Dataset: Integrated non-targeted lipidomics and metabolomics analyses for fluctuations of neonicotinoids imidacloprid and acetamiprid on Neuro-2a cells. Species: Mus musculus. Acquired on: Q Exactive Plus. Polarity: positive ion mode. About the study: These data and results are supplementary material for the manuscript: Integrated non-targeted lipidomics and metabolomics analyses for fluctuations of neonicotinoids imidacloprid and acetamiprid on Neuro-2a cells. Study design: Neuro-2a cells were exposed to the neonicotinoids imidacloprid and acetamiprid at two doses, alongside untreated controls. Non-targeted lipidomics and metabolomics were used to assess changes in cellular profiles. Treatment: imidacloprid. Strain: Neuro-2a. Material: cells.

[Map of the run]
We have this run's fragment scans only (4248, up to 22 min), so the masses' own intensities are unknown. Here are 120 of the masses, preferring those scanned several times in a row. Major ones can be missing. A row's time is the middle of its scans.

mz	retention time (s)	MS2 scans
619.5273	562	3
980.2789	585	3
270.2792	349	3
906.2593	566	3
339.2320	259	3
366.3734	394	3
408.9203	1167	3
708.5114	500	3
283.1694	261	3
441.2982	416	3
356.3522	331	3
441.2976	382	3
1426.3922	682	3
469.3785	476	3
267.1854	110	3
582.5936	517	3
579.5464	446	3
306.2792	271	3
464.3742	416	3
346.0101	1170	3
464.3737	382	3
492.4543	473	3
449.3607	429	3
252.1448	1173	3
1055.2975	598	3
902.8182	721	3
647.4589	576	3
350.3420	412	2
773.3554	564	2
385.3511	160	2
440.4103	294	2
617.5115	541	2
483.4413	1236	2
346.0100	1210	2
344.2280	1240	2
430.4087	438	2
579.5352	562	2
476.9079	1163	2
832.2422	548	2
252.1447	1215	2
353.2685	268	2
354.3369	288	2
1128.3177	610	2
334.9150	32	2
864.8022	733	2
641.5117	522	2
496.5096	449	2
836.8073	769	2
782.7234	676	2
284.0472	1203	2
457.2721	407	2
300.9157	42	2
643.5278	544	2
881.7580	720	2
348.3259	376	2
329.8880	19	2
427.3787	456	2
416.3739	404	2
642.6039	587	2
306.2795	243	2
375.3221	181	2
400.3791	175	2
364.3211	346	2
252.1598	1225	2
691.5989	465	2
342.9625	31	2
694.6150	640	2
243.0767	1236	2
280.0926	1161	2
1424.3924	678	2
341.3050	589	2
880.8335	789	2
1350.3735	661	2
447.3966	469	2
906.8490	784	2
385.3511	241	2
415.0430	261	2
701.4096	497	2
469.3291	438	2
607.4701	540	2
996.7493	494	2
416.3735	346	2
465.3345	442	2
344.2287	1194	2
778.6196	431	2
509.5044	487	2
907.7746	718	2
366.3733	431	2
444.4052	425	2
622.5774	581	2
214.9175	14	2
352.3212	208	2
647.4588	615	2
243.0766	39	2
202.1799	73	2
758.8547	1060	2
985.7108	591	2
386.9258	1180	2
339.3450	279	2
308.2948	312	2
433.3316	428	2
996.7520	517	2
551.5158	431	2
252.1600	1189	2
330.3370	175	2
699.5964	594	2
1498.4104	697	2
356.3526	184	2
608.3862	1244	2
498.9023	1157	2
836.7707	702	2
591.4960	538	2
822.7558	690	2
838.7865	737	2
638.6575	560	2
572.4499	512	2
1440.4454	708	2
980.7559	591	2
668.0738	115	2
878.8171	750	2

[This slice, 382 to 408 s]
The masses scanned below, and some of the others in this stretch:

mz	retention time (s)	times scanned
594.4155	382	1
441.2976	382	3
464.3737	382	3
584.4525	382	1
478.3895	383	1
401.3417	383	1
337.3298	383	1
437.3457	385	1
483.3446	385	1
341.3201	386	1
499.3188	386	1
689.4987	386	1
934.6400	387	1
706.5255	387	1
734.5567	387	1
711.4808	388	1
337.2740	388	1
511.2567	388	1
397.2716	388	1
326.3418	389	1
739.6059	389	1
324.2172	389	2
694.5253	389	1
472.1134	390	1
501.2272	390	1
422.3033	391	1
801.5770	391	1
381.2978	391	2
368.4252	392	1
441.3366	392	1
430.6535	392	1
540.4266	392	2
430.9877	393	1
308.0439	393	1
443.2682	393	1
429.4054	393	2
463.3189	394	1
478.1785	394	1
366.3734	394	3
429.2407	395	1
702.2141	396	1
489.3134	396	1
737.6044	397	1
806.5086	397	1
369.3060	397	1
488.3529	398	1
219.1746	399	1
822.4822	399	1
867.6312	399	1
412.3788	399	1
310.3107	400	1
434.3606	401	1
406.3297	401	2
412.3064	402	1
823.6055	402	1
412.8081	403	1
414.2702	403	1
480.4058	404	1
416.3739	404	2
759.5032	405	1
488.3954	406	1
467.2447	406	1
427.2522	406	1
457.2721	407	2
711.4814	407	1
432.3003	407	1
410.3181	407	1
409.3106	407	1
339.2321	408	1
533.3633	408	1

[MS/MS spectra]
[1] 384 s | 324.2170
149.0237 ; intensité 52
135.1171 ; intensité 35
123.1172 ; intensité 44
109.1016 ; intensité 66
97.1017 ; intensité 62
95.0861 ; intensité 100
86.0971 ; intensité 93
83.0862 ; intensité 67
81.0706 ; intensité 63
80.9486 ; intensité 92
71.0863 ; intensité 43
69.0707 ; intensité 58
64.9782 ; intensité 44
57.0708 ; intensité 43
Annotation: Ion formula probably C18H30NO4+. Estimated probability 0.60.
Annotated peaks: m/z 57.0708 C4H9+; m/z 69.0707 C5H9+; m/z 71.0863 C5H11+; m/z 81.0706 C6H9+; m/z 83.0862 C6H11+; m/z 95.0861 C7H11+; m/z 97.1017 C7H13+; m/z 109.1016 C8H13+; m/z 135.1171 C10H15+; m/z 149.0237 C8H5O3+

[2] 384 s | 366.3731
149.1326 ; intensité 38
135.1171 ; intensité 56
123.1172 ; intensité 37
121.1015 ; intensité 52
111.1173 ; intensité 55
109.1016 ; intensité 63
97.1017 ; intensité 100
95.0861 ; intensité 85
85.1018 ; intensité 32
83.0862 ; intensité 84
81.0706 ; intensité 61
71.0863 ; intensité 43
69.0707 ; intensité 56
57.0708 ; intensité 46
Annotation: C24H48NO+; most likely C24H47NO as [M+H]+. No structure assigned. Estimated probability 0.93.
Annotated peaks: m/z 57.0708 C4H9+; m/z 69.0707 C5H9+; m/z 71.0863 C5H11+; m/z 81.0706 C6H9+; m/z 83.0862 C6H11+; m/z 85.1018 C6H13+; m/z 95.0861 C7H11+; m/z 97.1017 C7H13+; m/z 109.1016 C8H13+; m/z 111.1173 C8H15+; m/z 121.1015 C9H13+; m/z 135.1171 C10H15+; m/z 149.1326 C11H17+

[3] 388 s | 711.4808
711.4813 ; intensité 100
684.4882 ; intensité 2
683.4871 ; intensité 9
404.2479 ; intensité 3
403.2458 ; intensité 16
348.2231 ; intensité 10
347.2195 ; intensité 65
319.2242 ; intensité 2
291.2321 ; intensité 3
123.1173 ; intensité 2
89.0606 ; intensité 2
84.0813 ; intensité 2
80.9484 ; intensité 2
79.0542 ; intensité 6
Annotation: Ion formula probably C41H68NaO8+. Estimated probability 0.66.
Annotated peaks: m/z 79.0542 C6H7+; m/z 291.2321 C19H31O2+; m/z 347.2195 C19H32NaO4+; m/z 403.2458 C22H36NaO5+; m/z 683.4871 C40H68NaO7+ loss of CO; m/z 711.4813 C41H68NaO8+ (precursor)

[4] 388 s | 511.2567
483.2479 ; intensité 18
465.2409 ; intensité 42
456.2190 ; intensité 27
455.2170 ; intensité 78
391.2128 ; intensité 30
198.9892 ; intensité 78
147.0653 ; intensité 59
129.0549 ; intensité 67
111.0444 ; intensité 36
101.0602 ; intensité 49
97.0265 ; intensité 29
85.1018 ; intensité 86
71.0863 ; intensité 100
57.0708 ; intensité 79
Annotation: Small ions: 111.0444 C6H7O2+, 101.0602 C5H9O2+, 85.1018 C6H13+, 71.0863 C5H11+, 57.0708 C4H9+.

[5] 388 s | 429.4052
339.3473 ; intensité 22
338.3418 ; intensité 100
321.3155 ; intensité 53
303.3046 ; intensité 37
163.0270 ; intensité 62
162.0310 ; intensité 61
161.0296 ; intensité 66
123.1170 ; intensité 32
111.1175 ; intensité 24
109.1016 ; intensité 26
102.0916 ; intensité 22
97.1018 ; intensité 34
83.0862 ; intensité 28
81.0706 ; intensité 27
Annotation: Ion formula probably C25H53N2O3+. This scan alone may not settle the call. Estimated probability 0.75.
Annotated peaks: m/z 81.0706 C6H9+; m/z 83.0862 C6H11+; m/z 97.1018 C7H13+; m/z 102.0916 C5H12NO+; m/z 109.1016 C8H13+; m/z 111.1175 C8H15+; m/z 303.3046 C22H39+; m/z 321.3155 C22H41O+; m/z 338.3418 C22H44NO+ loss of C3H9NO2

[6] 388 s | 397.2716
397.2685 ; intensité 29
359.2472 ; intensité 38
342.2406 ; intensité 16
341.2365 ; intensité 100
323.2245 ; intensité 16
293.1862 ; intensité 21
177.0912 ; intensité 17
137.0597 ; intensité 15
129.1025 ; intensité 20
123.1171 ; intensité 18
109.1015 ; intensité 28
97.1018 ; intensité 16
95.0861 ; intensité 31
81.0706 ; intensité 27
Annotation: Small ions: 109.1015 C8H13+, 97.1018 C7H13+, 95.0861 C7H11+, 81.0706 C6H9+.

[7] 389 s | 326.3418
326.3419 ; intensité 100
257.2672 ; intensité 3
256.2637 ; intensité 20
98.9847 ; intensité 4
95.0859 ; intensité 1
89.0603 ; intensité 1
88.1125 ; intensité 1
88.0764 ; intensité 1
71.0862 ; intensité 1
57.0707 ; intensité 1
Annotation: C21H44NO+; most likely C21H43NO as [M+H]+. No structure assigned. Estimated probability 0.96.
Annotated peaks: m/z 57.0707 C4H9+; m/z 71.0862 C5H11+; m/z 88.0764 C4H10NO+; m/z 256.2637 C16H34NO+ loss of C5H10; m/z 326.3419 C21H44NO+ (precursor)
Candidates for C21H43NO [M+H]+, with the chance of each: amylamine-C16:0, CCCCCCCCCCCCCCCC(=O)NCCCCC 0.16; N-(3-methylbutyl)hexadecanamide, CCCCCCCCCCCCCCCC(=O)NCCC(C)C 0.10; CCCCCCCCCCCCCCCC(=O)NCC(C)CC (in silico) 0.06; something else 0.68

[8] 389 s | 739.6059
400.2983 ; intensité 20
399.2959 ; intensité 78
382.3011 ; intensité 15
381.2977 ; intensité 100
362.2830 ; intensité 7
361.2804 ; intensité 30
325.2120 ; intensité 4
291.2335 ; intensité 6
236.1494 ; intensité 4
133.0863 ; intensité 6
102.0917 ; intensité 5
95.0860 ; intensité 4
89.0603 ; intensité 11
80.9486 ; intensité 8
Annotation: Ion formula C42H84NaO8+; adduct and structure open.

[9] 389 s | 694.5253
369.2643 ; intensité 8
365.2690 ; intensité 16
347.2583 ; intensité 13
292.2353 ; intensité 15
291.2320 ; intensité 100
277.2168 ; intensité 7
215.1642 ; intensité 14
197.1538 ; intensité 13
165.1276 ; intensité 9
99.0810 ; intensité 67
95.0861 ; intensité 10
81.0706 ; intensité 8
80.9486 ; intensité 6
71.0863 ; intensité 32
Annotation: Small ions: 99.0810 C6H11O+, 95.0861 C7H11+, 81.0706 C6H9+, 71.0863 C5H11+.

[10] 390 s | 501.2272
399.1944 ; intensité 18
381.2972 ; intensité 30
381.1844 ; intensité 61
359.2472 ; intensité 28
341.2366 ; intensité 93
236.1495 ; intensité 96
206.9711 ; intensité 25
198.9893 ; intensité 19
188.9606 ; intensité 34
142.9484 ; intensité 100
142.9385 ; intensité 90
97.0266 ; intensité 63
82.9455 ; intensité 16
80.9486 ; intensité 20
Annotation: Unassigned.

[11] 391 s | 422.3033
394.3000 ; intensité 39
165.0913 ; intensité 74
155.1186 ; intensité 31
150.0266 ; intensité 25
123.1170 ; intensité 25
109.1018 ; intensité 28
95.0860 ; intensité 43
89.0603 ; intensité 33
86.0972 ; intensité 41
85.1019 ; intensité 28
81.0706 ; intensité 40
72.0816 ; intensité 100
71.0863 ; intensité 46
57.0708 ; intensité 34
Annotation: Tentative formulas, best first: C21H45NO5P+, score 0.22. Small ions: 155.1186 C8H15N2O+, 109.1018 C8H13+, 95.0860 C7H11+, 89.0603 C4H9O2+, 86.0972 C5H12N+, 85.1019 C6H13+, 81.0706 C6H9+, 72.0816 C4H10N+, 71.0863 C5H11+, 57.0708 C4H9+. Possible markers: 89.0603 (polyethylene glycol unit), 86.0972 (leucine or isoleucine immonium).

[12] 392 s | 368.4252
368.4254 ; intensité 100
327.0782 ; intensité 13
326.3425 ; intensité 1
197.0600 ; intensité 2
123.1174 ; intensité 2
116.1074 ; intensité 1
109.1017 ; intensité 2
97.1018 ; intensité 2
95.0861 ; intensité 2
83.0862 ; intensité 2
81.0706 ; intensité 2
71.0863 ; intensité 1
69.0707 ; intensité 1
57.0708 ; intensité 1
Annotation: Small ions: 116.1074 C6H14NO+, 109.1017 C8H13+, 97.1018 C7H13+, 95.0861 C7H11+, 83.0862 C6H11+, 81.0706 C6H9+, 71.0863 C5H11+, 69.0707 C5H9+, 57.0708 C4H9+.

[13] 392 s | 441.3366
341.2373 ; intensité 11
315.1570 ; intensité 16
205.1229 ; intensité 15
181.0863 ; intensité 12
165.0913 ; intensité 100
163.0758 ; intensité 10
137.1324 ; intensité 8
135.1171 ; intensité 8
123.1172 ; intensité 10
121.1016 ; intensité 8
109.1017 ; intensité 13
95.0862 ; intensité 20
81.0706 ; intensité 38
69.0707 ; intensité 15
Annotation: C29H45O3+; most likely C29H44O3 as [M+H]+. No structure assigned. Estimated probability 0.79.
Annotated peaks: m/z 69.0707 C5H9+; m/z 81.0706 C6H9+; m/z 95.0862 C7H11+; m/z 109.1017 C8H13+; m/z 121.1016 C9H13+; m/z 135.1171 C10H15+; m/z 137.1324 C10H17+; m/z 163.0758 C10H11O2+; m/z 165.0913 C10H13O2+; m/z 181.0863 C10H13O3+; m/z 205.1229 C13H17O2+
Candidates for C29H44O3 [M+H]+, with the chance of each: Vatiquinone, CC(C)=CCCC(C)=CCCC(C)=CCCC(C)(O)CCC1=C(C)C(=O)C(C)=C(C)C1=O 0.41; 13'-hydroxy-alpha-tocotrienol, CC(=CCCC(C)=CCCC(C)=CCCC1(C)CCc2c(C)c(O)c(C)c(C)c2O1)CO 0.13; CC(C)=CCCC(C)=CCCC(C)=CCCC1(C)CCc2c(CO)c(O)c(C)c(C)c2O1 0.06; something else 0.40

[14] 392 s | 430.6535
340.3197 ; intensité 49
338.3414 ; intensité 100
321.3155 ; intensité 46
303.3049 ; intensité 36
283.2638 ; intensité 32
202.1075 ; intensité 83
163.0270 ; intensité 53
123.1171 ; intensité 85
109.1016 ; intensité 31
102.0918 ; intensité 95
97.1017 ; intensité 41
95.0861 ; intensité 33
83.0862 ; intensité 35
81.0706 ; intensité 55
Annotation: Small ions: 109.1016 C8H13+, 102.0918 C5H12NO+, 97.1017 C7H13+, 95.0861 C7H11+, 83.0862 C6H11+, 81.0706 C6H9+.

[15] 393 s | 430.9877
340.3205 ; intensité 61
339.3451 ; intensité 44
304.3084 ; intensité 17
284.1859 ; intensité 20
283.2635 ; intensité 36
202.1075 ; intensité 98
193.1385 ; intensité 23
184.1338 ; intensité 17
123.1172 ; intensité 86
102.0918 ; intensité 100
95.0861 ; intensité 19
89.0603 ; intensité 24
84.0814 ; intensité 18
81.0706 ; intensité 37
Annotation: Small ions: 102.0918 C5H12NO+, 95.0861 C7H11+, 89.0603 C4H9O2+, 84.0814 C5H10N+, 81.0706 C6H9+. Possible markers: 89.0603 (polyethylene glycol unit), 84.0814 (lysine or pipecolate immonium).

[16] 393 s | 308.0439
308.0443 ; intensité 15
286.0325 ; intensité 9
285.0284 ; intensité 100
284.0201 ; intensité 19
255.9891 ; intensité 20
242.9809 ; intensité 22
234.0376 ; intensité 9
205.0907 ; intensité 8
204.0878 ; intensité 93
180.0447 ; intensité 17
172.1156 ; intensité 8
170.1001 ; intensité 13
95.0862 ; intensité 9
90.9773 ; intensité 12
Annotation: Small ions: 95.0862 C7H11+.

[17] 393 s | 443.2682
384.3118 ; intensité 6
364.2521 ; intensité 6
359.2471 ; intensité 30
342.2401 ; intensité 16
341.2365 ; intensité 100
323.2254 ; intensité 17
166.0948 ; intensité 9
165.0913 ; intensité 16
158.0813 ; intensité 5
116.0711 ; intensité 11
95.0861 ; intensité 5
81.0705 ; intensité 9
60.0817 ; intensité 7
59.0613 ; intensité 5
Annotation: Tentative formulas, best first: C21H39N4O4S+, score 0.37. Small ions: 116.0711 C5H10NO2+, 81.0705 C6H9+, 60.0817 C3H10N+.

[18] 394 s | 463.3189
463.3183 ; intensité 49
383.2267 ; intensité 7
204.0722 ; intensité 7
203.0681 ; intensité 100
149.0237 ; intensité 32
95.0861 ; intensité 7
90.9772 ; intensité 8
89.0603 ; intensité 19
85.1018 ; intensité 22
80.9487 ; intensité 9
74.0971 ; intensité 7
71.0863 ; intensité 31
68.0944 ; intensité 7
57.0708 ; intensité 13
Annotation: Appears at about the same time as scan 13, and the two masses fit one molecule, C29H44O3, as [M+H]+ there and [M+Na]+ here. That would make the ion C29H44NaO3+.
Annotated peaks: m/z 57.0708 C4H9+; m/z 71.0863 C5H11+; m/z 85.1018 C6H13+; m/z 95.0861 C7H11+; m/z 149.0237 C8H5O3+; m/z 203.0681 C10H12NaO3+; m/z 463.3183 C29H44NaO3+ (precursor)

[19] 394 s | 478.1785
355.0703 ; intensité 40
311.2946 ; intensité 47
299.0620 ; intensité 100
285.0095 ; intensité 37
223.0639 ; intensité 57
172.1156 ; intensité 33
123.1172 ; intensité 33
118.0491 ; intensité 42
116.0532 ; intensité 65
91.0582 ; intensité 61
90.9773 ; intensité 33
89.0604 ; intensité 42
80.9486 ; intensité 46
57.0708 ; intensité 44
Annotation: Small ions: 89.0604 C4H9O2+, 57.0708 C4H9+. Possible markers: 89.0604 (polyethylene glycol unit).

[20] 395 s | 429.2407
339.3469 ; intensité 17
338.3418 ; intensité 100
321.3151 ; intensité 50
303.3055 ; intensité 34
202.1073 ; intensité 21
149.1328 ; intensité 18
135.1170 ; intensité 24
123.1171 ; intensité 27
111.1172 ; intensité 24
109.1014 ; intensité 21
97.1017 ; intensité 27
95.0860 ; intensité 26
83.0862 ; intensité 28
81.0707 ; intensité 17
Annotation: Small ions: 149.1328 C11H17+, 135.1170 C10H15+, 111.1172 C8H15+, 109.1014 C8H13+, 97.1017 C7H13+, 95.0860 C7H11+, 83.0862 C6H11+, 81.0707 C6H9+.

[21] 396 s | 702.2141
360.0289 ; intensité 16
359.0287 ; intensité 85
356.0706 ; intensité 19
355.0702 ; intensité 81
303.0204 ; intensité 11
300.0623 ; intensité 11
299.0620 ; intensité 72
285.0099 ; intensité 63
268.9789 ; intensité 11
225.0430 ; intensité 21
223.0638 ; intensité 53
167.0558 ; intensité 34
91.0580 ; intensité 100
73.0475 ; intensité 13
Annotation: Reads as siloxane background ion. Estimated probability 0.95.

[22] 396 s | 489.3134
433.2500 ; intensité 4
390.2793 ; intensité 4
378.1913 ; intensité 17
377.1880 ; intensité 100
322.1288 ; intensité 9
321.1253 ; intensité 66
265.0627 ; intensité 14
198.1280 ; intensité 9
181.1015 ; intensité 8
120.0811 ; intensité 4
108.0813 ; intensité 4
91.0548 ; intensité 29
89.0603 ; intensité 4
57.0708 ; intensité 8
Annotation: C29H46O4P+; most likely C29H45O4P as [M+H]+. No structure assigned. This scan alone may not settle the call. Estimated probability 0.80.
Annotated peaks: m/z 57.0708 C4H9+; m/z 91.0548 C7H7+; m/z 181.1015 C14H13+; m/z 265.0627 C13H14O4P+; m/z 321.1253 C17H22O4P+; m/z 377.1880 C21H30O4P+

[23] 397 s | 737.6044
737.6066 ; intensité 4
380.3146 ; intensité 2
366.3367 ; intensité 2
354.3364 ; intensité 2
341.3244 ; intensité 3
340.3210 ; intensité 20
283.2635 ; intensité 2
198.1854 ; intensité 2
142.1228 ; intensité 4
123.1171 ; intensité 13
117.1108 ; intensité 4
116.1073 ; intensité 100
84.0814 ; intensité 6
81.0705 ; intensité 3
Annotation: Tentative formulas, best first: C43H81N2O7+, score 0.65. If C43H81N2O7+: peaks explained: 340.3210 C21H42NO2+, 142.1228 C8H16NO+, 116.1073 C6H14NO+, 84.0814 C5H10N+.

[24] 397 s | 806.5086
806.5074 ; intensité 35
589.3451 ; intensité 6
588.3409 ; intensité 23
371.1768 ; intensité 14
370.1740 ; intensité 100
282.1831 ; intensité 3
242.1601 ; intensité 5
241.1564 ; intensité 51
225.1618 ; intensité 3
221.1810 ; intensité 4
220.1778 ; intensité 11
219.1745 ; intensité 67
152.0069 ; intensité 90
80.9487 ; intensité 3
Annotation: [M+Na]+ of C48H69N3O6; best candidate, uncertain: Irganox 3114, CC(C)(C)c1cc(Cn2c(=O)n(Cc3cc(C(C)(C)C)c(O)c(C(C)(C)C)c3)c(=O)n(Cc3cc(C(C)(C)C)c(O)c(C(C)(C)C)c3)c2=O)cc(C(C)(C)C)c1O. Estimated probability 0.68.
Annotated peaks: m/z 152.0069 C3H3N3NaO3+; m/z 219.1745 C15H23O+; m/z 370.1740 C18H25N3NaO4+; m/z 588.3409 C33H47N3NaO5+; m/z 806.5074 C48H69N3NaO6+ (precursor)
Candidates for C48H69N3O6 [M+Na]+, with the chance of each: Irganox 3114, CC(C)(C)c1cc(Cn2c(=O)n(Cc3cc(C(C)(C)C)c(O)c(C(C)(C)C)c3)c(=O)n(Cc3cc(C(C)(C)C)c(O)c(C(C)(C)C)c3)c2=O)cc(C(C)(C)C)c1O 0.68; something else 0.32

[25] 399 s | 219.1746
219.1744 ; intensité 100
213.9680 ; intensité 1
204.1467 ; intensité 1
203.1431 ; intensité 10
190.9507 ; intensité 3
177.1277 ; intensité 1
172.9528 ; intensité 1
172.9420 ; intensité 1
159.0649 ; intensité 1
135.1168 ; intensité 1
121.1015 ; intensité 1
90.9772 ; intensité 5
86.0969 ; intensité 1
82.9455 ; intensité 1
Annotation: Small ions: 135.1168 C10H15+, 121.1015 C9H13+.

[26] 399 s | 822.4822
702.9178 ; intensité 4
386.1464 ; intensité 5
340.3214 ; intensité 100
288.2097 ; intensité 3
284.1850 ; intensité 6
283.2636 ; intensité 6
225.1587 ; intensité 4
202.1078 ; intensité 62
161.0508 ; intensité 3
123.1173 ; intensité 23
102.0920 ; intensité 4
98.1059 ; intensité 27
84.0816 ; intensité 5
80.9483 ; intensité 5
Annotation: Appears at about the same time as scan 24, and the two masses fit one molecule, C48H69N3O6, as [M+Na]+ there and [M+K]+ here. From this scan alone: Small ions: 84.0816 C5H10N+.

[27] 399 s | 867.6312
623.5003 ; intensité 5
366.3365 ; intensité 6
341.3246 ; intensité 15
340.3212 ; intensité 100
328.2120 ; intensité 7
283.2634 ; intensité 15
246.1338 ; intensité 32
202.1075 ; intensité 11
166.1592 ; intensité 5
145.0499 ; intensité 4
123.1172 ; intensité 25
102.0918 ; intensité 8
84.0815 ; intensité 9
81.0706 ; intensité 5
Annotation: Small ions: 102.0918 C5H12NO+, 84.0815 C5H10N+, 81.0706 C6H9+.

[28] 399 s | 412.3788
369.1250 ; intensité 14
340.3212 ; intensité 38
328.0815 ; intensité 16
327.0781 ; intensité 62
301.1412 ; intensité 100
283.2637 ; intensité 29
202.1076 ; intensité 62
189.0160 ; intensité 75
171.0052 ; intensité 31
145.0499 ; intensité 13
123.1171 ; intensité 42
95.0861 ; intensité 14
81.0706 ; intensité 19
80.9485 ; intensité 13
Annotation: Ion formula probably C25H50NO3+. Another ion of the same compound would help confirm this. Some main peaks are unassigned, so the spectrum may be mixed.

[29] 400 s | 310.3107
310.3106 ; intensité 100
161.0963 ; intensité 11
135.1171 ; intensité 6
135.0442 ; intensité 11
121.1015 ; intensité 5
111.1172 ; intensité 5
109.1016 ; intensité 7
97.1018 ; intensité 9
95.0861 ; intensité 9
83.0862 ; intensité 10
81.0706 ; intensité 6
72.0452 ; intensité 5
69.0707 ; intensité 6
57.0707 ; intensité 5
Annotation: Ion formula C20H40NO+; adduct and structure open. Estimated probability 0.96.
Annotated peaks: m/z 57.0707 C4H9+; m/z 69.0707 C5H9+; m/z 72.0452 C3H6NO+; m/z 81.0706 C6H9+; m/z 83.0862 C6H11+; m/z 95.0861 C7H11+; m/z 97.1018 C7H13+; m/z 109.1016 C8H13+; m/z 111.1172 C8H15+; m/z 121.1015 C9H13+; m/z 135.1171 C10H15+; m/z 310.3106 C20H40NO+ (precursor)

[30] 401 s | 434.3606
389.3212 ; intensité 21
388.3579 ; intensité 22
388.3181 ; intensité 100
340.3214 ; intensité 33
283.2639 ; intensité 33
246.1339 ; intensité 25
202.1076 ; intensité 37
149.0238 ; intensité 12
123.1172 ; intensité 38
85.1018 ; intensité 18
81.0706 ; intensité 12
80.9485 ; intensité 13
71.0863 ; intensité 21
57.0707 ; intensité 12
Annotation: Tentative formulas, best first: C22H48N3O5+, score 0.20. Mass differences fit CH2O2 to 388.3579. Small ions: 85.1018 C6H13+, 81.0706 C6H9+, 71.0863 C5H11+, 57.0707 C4H9+.

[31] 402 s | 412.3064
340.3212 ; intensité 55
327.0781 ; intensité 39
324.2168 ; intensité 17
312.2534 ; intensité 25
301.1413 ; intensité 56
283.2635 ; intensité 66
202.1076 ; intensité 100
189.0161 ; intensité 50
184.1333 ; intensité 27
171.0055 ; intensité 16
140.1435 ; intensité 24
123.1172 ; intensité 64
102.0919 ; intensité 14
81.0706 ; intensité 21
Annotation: Tentative formulas, best first: C23H42NO5+, score 0.59. If C23H42NO5+: assigned ions: 340.3212 C21H42NO2+, 324.2168 C18H30NO4+, 312.2534 C18H34NO3+, 283.2635 C18H35O2+, 202.1076 C9H16NO4+, 184.1333 C10H18NO2+, 140.1435 C9H18N+, 102.0919 C5H12NO+, 81.0706 C6H9+. Mass differences fit C5H7NO3 to 283.2635.

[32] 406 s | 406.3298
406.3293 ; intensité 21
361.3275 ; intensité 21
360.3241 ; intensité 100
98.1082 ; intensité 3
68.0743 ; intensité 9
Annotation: Ion formula probably C23H45NNaO3+. This scan alone may not settle the call. Estimated probability 0.82.
Annotated peaks: m/z 360.3241 C22H43NNaO+ loss of CH2O2; m/z 406.3293 C23H45NNaO3+ (precursor)
Candidates for C23H45NO3 [M+Na]+, with the chance of each: Serinolamide A, CCCCCCCCCCCCCC=CCCC(=O)N(C)C(CO)COC 0.19; 11-(dodecanoylamino)undecanoic acid, CCCCCCCCCCCC(=O)NCCCCCCCCCCC(=O)O 0.03; something else 0.78

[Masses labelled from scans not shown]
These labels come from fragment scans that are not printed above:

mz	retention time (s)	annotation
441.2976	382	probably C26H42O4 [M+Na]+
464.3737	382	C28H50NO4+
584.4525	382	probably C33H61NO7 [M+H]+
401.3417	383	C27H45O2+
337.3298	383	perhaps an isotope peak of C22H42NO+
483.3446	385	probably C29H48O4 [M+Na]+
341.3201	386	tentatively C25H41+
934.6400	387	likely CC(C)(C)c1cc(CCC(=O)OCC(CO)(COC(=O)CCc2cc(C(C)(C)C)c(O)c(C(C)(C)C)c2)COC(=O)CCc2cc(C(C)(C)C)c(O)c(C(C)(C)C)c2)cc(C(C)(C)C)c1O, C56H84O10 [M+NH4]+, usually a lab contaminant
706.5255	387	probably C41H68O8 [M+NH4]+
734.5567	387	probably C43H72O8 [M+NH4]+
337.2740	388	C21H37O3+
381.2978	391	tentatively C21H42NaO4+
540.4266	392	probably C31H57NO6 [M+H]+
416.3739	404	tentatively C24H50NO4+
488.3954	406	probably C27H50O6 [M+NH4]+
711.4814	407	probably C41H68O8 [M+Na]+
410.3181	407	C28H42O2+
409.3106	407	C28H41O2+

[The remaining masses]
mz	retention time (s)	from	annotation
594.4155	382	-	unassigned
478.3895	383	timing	probably [M+NH4]+ of the molecule that gives 483.3446 (C29H48O4)
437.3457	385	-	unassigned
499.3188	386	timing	probably [M+K]+ of the molecule that gives 483.3446 (C29H48O4)
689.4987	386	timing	probably [M+H]+ of the molecule that gives 706.5255 (C41H68O8)
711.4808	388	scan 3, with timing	probably [M+Na]+ of the molecule that gives 706.5255 (C41H68O8)
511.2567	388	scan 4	unassigned
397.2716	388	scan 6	unassigned
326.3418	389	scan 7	probably C21H43NO [M+H]+
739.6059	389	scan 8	probably C42H84NaO8+
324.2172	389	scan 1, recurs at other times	tentatively C18H30NO4+ (perhaps background, or a peak's tail)
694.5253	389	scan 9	unassigned
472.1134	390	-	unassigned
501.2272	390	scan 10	unassigned
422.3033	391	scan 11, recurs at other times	unassigned (perhaps background, or a peak's tail)
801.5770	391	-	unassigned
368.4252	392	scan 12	unassigned
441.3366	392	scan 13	probably C29H44O3 [M+H]+
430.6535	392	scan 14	unassigned
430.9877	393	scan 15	unassigned
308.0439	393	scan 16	unassigned
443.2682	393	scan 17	unassigned
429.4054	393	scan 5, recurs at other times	tentatively C25H53N2O3+ (perhaps background, or a peak's tail)
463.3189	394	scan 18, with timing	probably [M+Na]+ of the molecule that gives 441.3366 (C29H44O3)
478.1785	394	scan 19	unassigned
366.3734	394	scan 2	probably C24H47NO [M+H]+
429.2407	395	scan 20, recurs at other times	unassigned (perhaps background, or a peak's tail)
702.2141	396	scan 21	probably a siloxane background ion
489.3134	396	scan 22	probably C29H45O4P [M+H]+
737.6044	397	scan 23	unassigned
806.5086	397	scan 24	tentatively Irganox 3114, C48H69N3O6 [M+Na]+, usually a lab contaminant
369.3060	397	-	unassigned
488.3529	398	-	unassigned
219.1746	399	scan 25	unassigned
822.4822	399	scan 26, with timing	probably [M+K]+ of the molecule that gives 806.5086 (tentatively Irganox 3114), usually a lab contaminant
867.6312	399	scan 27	unassigned
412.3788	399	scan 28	tentatively C25H50NO3+ (the spectrum may be mixed)
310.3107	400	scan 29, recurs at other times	C20H40NO+ (perhaps background, or a peak's tail)
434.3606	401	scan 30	unassigned
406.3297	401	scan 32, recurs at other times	tentatively C23H45NNaO3+ (perhaps background, or a peak's tail)
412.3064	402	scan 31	unassigned
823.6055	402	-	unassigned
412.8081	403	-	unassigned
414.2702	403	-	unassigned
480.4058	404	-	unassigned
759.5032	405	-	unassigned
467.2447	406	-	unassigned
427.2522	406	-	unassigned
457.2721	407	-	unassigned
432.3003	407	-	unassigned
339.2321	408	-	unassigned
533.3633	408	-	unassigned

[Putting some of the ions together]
- At 385 s, 3 masses probably come from one molecule, C29H48O4: 483.3446 [M+Na]+, 478.3895 [M+NH4]+ and 499.3188 [M+K]+.
- At 387 s, 3 masses probably come from one molecule, C41H68O8: 706.5255 [M+NH4]+, 689.4987 [M+H]+ and 711.4808 [M+Na]+.
- At 392 s, 2 masses probably come from one molecule, C29H44O3: 441.3366 [M+H]+ and 463.3189 [M+Na]+.
- At 397 s, 2 masses probably come from one molecule, tentatively Irganox 3114 (C48H69N3O6), usually a lab contaminant: 806.5086 [M+Na]+ and 822.4822 [M+K]+.